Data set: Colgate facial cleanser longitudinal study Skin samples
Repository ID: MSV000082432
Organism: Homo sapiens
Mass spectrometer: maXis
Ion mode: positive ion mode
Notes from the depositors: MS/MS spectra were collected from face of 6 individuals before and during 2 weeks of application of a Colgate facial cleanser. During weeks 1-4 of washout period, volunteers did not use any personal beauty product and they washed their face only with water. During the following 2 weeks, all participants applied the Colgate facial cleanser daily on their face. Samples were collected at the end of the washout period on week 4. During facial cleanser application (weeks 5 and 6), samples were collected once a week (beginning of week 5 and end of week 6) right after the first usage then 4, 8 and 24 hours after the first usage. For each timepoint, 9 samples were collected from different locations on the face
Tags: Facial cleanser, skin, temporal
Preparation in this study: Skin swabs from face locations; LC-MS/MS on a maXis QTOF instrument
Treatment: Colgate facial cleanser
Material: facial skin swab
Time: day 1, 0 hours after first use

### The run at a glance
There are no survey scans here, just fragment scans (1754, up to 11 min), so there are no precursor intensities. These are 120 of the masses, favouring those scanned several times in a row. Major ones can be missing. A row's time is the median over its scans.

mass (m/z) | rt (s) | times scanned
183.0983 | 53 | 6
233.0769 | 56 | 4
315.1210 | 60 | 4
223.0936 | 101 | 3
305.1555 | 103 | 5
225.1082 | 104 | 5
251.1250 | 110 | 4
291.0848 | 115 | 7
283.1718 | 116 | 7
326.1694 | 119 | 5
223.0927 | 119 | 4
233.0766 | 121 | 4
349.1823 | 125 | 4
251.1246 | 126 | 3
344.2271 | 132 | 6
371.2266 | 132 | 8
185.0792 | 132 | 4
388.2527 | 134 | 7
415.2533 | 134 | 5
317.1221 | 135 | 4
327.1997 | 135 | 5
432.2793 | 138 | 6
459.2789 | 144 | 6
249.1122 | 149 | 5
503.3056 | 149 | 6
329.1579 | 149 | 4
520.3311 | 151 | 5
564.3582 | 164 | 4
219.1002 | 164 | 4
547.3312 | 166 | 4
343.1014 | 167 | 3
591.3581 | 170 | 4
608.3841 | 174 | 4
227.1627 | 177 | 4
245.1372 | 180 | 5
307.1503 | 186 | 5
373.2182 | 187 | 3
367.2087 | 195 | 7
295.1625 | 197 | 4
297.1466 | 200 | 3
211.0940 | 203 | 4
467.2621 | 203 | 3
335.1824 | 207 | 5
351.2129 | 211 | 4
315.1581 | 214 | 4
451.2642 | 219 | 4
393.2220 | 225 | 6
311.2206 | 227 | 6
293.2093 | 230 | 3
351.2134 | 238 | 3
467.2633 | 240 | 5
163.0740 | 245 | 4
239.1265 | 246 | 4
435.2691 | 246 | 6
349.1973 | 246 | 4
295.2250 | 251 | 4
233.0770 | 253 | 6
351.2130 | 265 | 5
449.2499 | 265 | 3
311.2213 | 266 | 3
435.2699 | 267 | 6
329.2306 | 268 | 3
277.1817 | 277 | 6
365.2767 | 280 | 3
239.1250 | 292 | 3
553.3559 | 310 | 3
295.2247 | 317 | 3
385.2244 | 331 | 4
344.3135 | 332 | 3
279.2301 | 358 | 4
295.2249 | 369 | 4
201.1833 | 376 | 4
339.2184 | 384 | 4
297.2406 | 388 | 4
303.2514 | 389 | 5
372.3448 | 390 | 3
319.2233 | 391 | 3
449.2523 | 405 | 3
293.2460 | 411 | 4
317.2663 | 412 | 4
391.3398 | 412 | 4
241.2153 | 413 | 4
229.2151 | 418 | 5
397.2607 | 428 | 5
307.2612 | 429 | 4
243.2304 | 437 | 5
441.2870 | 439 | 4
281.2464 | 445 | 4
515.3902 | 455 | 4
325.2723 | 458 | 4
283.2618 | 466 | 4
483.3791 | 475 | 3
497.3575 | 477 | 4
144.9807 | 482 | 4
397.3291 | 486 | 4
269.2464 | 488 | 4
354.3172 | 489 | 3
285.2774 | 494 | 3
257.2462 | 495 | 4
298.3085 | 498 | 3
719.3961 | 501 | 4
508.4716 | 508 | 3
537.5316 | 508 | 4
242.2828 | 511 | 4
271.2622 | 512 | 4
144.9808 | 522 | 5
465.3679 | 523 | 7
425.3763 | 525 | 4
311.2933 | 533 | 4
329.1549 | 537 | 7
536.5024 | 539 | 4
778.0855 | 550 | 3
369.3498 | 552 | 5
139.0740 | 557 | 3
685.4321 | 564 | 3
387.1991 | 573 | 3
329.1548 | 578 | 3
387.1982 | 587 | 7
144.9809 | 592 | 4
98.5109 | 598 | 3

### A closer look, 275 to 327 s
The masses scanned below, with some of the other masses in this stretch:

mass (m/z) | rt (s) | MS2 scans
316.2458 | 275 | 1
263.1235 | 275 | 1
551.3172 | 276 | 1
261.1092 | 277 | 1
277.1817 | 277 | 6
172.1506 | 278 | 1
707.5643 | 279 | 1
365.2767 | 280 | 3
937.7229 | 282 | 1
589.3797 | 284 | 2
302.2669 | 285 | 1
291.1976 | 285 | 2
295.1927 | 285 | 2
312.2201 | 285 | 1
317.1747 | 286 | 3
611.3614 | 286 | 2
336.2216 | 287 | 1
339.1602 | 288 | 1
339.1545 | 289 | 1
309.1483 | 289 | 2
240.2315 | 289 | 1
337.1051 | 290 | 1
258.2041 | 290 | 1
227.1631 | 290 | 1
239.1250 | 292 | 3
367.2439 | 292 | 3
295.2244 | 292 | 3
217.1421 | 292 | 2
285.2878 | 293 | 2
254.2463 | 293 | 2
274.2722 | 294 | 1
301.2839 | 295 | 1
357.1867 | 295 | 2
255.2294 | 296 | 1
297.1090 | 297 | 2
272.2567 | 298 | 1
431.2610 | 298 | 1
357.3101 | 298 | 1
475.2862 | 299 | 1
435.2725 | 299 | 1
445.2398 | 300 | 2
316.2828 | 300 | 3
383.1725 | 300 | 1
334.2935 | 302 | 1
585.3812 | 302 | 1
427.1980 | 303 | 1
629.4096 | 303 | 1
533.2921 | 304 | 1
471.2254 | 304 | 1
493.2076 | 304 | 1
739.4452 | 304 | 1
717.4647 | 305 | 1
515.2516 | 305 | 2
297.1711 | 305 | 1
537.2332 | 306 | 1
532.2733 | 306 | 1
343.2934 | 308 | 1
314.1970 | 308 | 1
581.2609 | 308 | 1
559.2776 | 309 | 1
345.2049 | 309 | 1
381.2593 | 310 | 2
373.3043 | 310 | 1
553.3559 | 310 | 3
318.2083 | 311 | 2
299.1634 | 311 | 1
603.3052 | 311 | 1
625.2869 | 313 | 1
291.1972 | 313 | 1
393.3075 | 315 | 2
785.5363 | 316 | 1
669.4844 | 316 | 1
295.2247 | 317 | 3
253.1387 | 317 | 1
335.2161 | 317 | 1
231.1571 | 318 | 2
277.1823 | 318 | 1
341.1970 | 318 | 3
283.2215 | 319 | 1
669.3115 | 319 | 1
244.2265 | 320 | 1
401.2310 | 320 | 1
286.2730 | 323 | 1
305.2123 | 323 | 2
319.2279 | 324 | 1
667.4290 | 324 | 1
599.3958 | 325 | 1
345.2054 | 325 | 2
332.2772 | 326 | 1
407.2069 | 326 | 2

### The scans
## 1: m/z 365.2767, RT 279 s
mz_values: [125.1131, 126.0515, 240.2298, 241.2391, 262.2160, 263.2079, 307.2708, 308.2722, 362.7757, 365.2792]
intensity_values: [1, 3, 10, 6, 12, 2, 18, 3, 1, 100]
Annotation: Tentatively Lauramidopropyl betaine, CCCCCCCCCCCC(=O)NCCC[N+](C)(C)CC(=O)[O-] or a related isomer (C19H38N2O3, [M+Na]+). A better scan would help confirm this.
Peak formulas, by exact mass:
  365.2792: C19H38N2NaO3+ (precursor)
  307.2708: C17H36N2NaO+ (C2H2O2 lost)
  263.2079: C14H28N2NaO+
  262.2160: C17H28NO+
  126.0515: C4H9NNaO2+

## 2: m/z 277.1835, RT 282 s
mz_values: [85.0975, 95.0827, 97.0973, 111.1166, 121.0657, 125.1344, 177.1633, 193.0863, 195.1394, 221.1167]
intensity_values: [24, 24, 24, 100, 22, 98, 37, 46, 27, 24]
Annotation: Tentative composition C14H29O3S+. Much of the strong signal is not assigned to this ion.

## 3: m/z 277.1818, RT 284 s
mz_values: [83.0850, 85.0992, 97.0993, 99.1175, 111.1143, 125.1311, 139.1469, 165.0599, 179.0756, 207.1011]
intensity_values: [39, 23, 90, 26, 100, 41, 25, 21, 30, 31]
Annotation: Tentative composition C17H25O3+. A better scan would help confirm this. Much of the strong signal is not assigned to this ion.

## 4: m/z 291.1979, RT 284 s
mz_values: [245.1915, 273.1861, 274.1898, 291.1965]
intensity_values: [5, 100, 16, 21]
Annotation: C15H31O3S+; most likely C15H30O3S as [M+H]+. No structure assigned.
Peak formulas, by exact mass:
  291.1965: C15H31O3S+ (precursor)
  273.1861: C15H29O2S+ (H2O lost)
  245.1915: C14H29OS+ (CH2O2 lost)

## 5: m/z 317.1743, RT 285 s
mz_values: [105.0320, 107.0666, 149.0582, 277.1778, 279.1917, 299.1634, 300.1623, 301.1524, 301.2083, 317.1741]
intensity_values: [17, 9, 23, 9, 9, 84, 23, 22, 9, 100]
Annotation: Tentative composition C19H25O4+.
Peak formulas, by exact mass:
  317.1741: C19H25O4+ (precursor)
  299.1634: C19H23O3+ (H2O lost)
  149.0582: C9H9O2+
  105.0320: C7H5O+

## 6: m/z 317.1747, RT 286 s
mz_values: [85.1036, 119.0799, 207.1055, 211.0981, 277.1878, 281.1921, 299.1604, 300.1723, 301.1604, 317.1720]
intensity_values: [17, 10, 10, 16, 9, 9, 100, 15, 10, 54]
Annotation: Tentative composition C19H25O4+.

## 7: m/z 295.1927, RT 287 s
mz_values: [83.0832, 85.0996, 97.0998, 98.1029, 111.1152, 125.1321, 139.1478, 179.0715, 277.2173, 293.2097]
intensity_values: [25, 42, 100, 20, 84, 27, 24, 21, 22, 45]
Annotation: Tentative composition C14H31O4S+. Much of the strong signal is not assigned to this ion.

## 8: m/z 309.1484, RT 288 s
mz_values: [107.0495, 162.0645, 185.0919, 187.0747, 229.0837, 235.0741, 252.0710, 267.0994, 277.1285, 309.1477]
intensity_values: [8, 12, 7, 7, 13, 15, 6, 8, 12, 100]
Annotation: Tentative composition C20H21O3+.

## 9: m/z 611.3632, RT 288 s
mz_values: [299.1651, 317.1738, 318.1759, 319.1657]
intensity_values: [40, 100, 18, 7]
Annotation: Tentative composition C28H60NaO8S2+.

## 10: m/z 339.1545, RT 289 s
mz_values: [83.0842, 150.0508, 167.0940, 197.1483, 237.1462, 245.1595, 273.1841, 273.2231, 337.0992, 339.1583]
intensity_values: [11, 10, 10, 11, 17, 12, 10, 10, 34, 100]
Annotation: Tentative composition C19H24NaO4+. Another ion of the same compound would help confirm this.

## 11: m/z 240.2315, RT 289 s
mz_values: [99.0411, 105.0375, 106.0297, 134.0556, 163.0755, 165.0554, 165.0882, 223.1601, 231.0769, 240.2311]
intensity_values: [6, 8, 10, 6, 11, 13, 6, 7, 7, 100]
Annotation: The ion is C15H30NO+. A better scan would help confirm this.

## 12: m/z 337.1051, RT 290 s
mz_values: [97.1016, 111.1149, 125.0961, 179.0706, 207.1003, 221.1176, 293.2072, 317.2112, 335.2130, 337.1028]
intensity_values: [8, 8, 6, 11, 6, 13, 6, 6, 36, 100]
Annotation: Tentative composition C18H18NaO5+. Another ion of the same compound would help confirm this.

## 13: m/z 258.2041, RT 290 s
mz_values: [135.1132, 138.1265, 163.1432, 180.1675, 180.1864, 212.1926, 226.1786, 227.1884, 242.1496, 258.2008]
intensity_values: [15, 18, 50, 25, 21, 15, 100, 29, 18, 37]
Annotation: Tentative composition C14H28NO3+. A better scan would help confirm this.
Peak formulas, by exact mass:
  226.1786: C13H24NO2+ (CH4O lost)
  138.1265: C9H16N+

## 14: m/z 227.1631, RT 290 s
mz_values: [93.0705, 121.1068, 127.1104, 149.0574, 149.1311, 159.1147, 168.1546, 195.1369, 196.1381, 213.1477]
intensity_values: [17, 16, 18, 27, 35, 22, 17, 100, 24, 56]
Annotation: C13H23O3+; most likely C13H22O3 as [M+H]+. No structure assigned.

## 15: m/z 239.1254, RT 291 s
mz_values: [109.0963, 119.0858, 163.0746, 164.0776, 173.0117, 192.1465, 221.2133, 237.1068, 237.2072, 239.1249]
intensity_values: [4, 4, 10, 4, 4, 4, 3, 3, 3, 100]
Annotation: Tentative composition C11H20NaO4+.

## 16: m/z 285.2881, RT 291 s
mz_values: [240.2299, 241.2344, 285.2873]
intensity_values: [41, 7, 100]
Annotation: [M+H]+ of C17H36N2O; probably N-[3-(Dimethylamino)propyl]dodecanamide, CCCCCCCCCCCC(=O)NCCCN(C)C or a near isomer. Class: Fatty Acyls.
Peak formulas, by exact mass:
  285.2873: C17H37N2O+ (precursor)
  240.2299: C15H30NO+ (C2H7N lost)

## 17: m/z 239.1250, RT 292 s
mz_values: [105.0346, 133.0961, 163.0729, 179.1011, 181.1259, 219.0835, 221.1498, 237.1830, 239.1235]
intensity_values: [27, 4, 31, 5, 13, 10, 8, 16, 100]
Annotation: Tentative composition C11H20NaO4+.
Ranked candidates for C11H20O4 [M+Na]+:
  14% methyl 3-acetyloxyoctanoate, CCCCCC(CC(=O)OC)OC(C)=O
  7% methyl 5-acetyloxyoctanoate, CCCC(CCCC(=O)OC)OC(C)=O
  4% (5-hexyldioxolan-3-yl) acetate, CCCCCCC1CC(OC(C)=O)OO1
  75% not listed
Peak formulas, by exact mass:
  239.1235: C11H20NaO4+ (precursor)
  163.0729: C8H12NaO2+ (C3H8O2 lost)
  105.0346: C7H5O+

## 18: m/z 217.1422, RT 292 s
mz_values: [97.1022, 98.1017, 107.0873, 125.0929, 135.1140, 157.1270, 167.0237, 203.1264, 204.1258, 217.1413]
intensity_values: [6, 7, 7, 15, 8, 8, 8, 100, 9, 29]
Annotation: Tentatively 10-Methoxy-10-oxodecanoic acid, COC(=O)CCCCCCCCC(=O)O or a related isomer (C11H20O4, [M+H]+). A better scan would help confirm this.
Peak formulas, by exact mass:
  217.1413: C11H21O4+ (precursor)
  203.1264: C10H19O4+ (CH2 lost)
  97.1022: C7H13+

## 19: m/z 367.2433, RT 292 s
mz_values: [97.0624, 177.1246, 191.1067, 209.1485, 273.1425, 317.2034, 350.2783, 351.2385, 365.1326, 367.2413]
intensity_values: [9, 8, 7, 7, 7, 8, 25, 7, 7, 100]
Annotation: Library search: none. No confident formula.

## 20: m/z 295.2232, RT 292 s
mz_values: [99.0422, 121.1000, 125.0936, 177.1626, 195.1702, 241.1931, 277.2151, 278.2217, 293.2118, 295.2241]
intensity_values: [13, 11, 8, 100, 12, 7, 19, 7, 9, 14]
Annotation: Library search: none. Formula candidates: C16H32NaO3+ 0.17.

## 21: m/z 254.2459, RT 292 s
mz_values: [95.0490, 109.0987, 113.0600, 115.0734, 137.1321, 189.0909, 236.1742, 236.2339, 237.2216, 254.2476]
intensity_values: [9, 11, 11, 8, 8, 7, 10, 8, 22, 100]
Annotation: Tentative composition C16H32NO+. A better scan would help confirm this.

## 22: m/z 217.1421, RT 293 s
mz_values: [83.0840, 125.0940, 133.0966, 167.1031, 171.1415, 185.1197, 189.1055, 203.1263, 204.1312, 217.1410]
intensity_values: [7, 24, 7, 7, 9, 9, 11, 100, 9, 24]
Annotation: The ion is C11H21O4+. A better scan would help confirm this.
Ranked candidates for C11H20O4 [M+H]+:
  13% Undecanedioic acid, O=C(O)CCCCCCCCCC(=O)O
  9% Dimethyl azelate, COC(=O)CCCCCCCC(=O)OC
  6% 10-Methoxy-10-oxodecanoic acid, COC(=O)CCCCCCCCC(=O)O
  72% not listed
Peak formulas, by exact mass:
  217.1410: C11H21O4+ (precursor)
  203.1263: C10H19O4+ (CH2 lost)

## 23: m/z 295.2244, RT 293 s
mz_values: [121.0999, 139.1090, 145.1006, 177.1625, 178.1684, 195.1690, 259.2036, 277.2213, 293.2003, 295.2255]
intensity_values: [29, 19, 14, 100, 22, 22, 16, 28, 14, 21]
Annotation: The ion is C18H31O3+. A better scan would help confirm this. Much of the strong signal is not assigned to this ion.

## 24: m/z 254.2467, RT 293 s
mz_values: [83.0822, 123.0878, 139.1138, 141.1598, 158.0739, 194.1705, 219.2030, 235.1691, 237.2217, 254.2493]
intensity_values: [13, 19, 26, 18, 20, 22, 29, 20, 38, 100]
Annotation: Tentative composition C16H32NO+. Much of the strong signal is not assigned to this ion.

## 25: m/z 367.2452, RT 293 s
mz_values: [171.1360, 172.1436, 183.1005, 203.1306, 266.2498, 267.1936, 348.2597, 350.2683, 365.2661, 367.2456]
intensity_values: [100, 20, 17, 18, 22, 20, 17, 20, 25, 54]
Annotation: Tentative composition C21H35O5+. A better scan would help confirm this. Much of the strong signal is not assigned to this ion.

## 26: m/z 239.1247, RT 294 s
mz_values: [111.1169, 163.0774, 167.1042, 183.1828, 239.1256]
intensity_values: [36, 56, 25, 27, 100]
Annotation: Comes out with scan 18, and the two masses fit one molecule, C11H20O4, as [M+H]+ there and [M+Na]+ here. The ion is then C11H20NaO4+.

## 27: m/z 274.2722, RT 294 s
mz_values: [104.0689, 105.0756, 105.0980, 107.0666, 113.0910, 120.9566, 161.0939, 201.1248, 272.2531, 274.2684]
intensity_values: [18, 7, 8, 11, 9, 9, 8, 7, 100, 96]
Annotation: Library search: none. No confident formula.

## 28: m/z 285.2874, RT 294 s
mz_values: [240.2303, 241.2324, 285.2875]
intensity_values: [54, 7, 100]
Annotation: Tentatively N-[3-(Dimethylamino)propyl]dodecanamide, CCCCCCCCCCCC(=O)NCCCN(C)C or a related isomer (C17H36N2O, [M+H]+). A better scan would help confirm this.
Peak formulas, by exact mass:
  285.2875: C17H37N2O+ (precursor)
  240.2303: C15H30NO+ (C2H7N lost)

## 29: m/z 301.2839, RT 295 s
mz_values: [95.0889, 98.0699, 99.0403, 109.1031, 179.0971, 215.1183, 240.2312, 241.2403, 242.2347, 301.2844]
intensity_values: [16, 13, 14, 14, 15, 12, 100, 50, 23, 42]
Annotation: C17H37N2O2+; most likely C17H36N2O2 as [M+H]+. No structure assigned.

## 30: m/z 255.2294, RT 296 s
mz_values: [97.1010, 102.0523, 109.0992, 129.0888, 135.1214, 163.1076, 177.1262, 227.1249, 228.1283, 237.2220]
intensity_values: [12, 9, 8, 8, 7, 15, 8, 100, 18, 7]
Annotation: The ion is C16H31O2+. A better scan would help confirm this. Much of the strong signal is not assigned to this ion.

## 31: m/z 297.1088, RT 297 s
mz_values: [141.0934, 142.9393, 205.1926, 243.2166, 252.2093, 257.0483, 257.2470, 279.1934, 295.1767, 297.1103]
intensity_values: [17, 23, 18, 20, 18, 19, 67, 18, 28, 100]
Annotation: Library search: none. No confident formula.

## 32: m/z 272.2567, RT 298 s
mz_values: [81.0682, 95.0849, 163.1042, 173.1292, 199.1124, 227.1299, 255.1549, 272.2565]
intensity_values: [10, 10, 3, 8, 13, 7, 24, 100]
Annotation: The ion is C16H34NO2+. A better scan would help confirm this.

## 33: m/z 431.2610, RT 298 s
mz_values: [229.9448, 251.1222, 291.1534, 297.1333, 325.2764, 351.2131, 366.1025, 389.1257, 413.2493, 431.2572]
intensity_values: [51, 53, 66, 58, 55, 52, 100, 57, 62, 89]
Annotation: The ion is C20H40NaO8+. Another ion of the same compound would help confirm this. Much of the strong signal is not assigned to this ion.

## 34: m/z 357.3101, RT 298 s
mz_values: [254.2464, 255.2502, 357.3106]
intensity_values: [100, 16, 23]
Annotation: Tentatively carboxymethyl-dimethyl-[3-(tridecanoylamino)propyl]azanium, CCCCCCCCCCCCC(=O)NCCC[N+](C)(C)CC(=O)[O-] or a related isomer (C20H40N2O3, [M+H]+).
Peak formulas, by exact mass:
  357.3106: C20H41N2O3+ (precursor)
  254.2464: C16H32NO+

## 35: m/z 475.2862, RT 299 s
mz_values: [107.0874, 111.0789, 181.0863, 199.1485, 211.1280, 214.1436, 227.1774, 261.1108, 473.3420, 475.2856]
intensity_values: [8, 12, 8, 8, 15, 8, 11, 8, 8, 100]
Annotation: The ion is C22H44NaO9+. Another ion of the same compound would help confirm this.

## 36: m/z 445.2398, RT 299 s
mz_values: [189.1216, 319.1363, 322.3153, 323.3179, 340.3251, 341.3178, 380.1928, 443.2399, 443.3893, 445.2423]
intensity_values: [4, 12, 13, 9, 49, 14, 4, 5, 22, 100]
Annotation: The ion is C20H38NaO9+. A better scan would help confirm this.

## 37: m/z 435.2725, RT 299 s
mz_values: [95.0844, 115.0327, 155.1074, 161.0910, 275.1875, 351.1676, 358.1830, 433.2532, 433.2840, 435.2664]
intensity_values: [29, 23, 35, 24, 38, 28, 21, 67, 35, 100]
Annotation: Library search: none. Formula candidates: C20H39N2O8+ 0.08. Fragments with one fitting formula: 161.0910 C6H13N2O3+, 155.1074 C9H15O2+.

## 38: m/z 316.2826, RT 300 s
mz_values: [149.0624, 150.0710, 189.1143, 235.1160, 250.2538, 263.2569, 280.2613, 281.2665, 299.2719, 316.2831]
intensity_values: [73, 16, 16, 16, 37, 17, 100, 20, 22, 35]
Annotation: Tentative composition C18H38NO3+.

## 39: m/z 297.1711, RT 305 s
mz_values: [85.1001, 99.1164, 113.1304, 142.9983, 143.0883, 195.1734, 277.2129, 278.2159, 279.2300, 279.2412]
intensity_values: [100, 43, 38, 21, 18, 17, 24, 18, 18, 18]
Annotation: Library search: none. No confident formula. Fragments with one fitting formula: 142.9983 C5H3O5+, 99.1164 C7H15+, 85.1001 C6H13+.

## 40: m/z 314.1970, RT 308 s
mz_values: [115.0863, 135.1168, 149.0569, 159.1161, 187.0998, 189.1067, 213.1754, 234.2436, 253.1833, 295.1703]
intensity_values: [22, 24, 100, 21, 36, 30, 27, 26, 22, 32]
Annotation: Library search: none. No confident formula. Fragments with one fitting formula: 135.1168 C10H15+, 115.0863 C5H11N2O+.

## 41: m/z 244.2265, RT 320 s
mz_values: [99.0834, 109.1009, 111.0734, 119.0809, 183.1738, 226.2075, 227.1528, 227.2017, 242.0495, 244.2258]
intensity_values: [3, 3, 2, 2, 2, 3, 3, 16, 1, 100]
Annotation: The ion is C14H30NO2+.
Peak formulas, by exact mass:
  244.2258: C14H30NO2+ (precursor)
  227.2017: C14H27O2+ (NH3 lost)
  183.1738: C12H23O+ (C2H7NO lost)
  109.1009: C8H13+

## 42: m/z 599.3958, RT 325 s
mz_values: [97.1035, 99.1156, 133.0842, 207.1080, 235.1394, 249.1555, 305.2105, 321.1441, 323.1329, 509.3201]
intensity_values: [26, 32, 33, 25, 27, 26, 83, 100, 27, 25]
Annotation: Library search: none. No confident formula. Fragments with one fitting formula: 99.1156 C7H15+.

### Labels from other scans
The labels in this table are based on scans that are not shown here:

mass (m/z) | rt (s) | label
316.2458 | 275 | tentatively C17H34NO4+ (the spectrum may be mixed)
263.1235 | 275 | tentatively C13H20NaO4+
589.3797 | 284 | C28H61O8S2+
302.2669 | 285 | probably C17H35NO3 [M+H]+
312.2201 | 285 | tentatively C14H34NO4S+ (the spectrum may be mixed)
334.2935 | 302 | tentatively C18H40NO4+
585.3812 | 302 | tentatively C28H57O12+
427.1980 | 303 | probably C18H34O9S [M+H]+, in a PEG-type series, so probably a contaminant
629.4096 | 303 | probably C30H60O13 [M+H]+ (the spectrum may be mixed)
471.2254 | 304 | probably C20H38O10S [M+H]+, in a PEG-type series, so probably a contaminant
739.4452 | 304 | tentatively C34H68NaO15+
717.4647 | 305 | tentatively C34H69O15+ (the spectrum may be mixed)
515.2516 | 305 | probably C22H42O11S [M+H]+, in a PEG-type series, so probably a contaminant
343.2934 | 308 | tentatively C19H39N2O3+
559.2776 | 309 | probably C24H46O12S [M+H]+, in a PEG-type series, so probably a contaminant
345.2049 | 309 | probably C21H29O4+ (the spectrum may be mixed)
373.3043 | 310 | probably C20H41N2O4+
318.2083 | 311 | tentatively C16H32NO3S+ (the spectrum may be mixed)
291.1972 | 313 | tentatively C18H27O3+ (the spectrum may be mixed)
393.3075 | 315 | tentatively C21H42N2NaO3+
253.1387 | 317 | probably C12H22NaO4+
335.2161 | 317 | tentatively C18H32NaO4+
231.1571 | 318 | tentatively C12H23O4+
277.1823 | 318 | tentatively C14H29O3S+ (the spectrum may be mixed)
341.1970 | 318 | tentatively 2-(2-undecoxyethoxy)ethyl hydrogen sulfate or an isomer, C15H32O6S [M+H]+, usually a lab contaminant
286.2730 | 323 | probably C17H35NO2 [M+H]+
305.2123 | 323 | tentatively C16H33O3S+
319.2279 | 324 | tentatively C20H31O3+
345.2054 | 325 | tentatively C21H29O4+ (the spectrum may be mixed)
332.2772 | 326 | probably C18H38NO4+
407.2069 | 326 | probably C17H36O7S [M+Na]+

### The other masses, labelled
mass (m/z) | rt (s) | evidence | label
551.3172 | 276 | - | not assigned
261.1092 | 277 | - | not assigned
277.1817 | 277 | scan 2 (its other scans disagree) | tentatively C14H29O3S+ (the spectrum may be mixed)
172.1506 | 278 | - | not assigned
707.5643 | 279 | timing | probably [2M+Na]+ of the molecule that gives 365.2767 (tentatively Lauramidopropyl betaine or an isomer), usually a lab contaminant
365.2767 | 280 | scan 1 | tentatively Lauramidopropyl betaine or an isomer, C19H38N2O3 [M+Na]+, usually a lab contaminant
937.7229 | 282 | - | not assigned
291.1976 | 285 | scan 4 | probably C15H30O3S [M+H]+
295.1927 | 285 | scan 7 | tentatively C14H31O4S+ (the spectrum may be mixed)
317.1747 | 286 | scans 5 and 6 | tentatively C19H25O4+
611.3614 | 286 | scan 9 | tentatively C28H60NaO8S2+
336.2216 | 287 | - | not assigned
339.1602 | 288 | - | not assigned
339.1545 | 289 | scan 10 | tentatively C19H24NaO4+
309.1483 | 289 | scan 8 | tentatively C20H21O3+
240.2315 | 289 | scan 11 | probably C15H30NO+
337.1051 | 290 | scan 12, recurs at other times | tentatively C18H18NaO5+ (perhaps background, or a peak's tail)
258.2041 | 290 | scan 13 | tentatively C14H28NO3+
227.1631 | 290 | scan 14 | probably C13H22O3 [M+H]+
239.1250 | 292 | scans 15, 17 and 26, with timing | probably [M+Na]+ of the molecule that gives 217.1421 (tentatively 10-Methoxy-10-oxodecanoic acid or an isomer), usually a lab contaminant
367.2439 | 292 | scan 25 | tentatively C21H35O5+ (the spectrum may be mixed)
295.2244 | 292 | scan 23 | probably C18H31O3+ (the spectrum may be mixed)
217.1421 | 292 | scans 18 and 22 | tentatively 10-Methoxy-10-oxodecanoic acid or an isomer, C11H20O4 [M+H]+, usually a lab contaminant
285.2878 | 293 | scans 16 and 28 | likely N-[3-(Dimethylamino)propyl]dodecanamide or an isomer, C17H36N2O [M+H]+, usually a lab contaminant
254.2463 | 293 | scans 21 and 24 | tentatively C16H32NO+
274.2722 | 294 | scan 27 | not assigned
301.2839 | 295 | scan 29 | probably C17H36N2O2 [M+H]+
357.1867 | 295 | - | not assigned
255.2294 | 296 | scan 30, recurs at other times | probably C16H31O2+ (the spectrum may be mixed) (perhaps background, or a peak's tail)
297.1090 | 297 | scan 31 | not assigned
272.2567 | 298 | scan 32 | probably C16H34NO2+
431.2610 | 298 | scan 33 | probably C20H40NaO8+ (the spectrum may be mixed)
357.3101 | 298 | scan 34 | tentatively carboxymethyl-dimethyl-[3-(tridecanoylamino)propyl]azanium or an isomer, C20H40N2O3 [M+H]+, usually a lab contaminant
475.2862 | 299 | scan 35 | probably C22H44NaO9+
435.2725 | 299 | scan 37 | not assigned
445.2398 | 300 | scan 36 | probably C20H38NaO9+
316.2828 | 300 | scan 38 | tentatively C18H38NO3+
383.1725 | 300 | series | probably a PEG-type polymer or detergent, in a series with steps of C2H4O
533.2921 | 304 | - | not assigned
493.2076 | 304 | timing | probably [M+Na]+ of the molecule that gives 471.2254 (C20H38O10S), in a PEG-type series, so probably a contaminant
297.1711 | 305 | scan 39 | not assigned
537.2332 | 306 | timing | probably [M+Na]+ of the molecule that gives 515.2516 (C22H42O11S), in a PEG-type series, so probably a contaminant
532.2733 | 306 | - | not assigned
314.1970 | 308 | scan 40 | not assigned
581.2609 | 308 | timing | probably [M+Na]+ of the molecule that gives 559.2776 (C24H46O12S), in a PEG-type series, so probably a contaminant
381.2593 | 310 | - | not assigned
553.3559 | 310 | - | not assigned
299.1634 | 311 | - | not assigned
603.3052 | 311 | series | probably a PEG-type polymer or detergent, in a series with steps of C2H4O
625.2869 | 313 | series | probably a PEG-type polymer or detergent, in a series with steps of C2H4O
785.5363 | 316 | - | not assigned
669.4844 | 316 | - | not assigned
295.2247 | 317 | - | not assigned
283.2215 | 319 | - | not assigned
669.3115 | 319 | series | probably a PEG-type polymer or detergent, in a series with steps of C2H4O
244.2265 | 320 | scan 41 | C14H30NO2+
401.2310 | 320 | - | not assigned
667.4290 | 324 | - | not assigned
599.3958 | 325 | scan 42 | not assigned

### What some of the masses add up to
- At 280 s, 2 masses probably come from one molecule, tentatively Lauramidopropyl betaine or an isomer (C19H38N2O3), usually a lab contaminant: 365.2767 [M+Na]+ and 707.5643 [2M+Na]+.
- At 292 s, 2 masses probably come from one molecule, tentatively 10-Methoxy-10-oxodecanoic acid or an isomer (C11H20O4), usually a lab contaminant: 217.1421 [M+H]+ and 239.1250 [M+Na]+.
- At 304 s, 2 masses probably come from one molecule, C20H38O10S, in a PEG-type series, so probably a contaminant: 471.2254 [M+H]+ and 493.2076 [M+Na]+.
- At 305 s, 2 masses probably come from one molecule, C22H42O11S, in a PEG-type series, so probably a contaminant: 515.2516 [M+H]+ and 537.2332 [M+Na]+.
- At 309 s, 2 masses probably come from one molecule, C24H46O12S, in a PEG-type series, so probably a contaminant: 559.2776 [M+H]+ and 581.2609 [M+Na]+.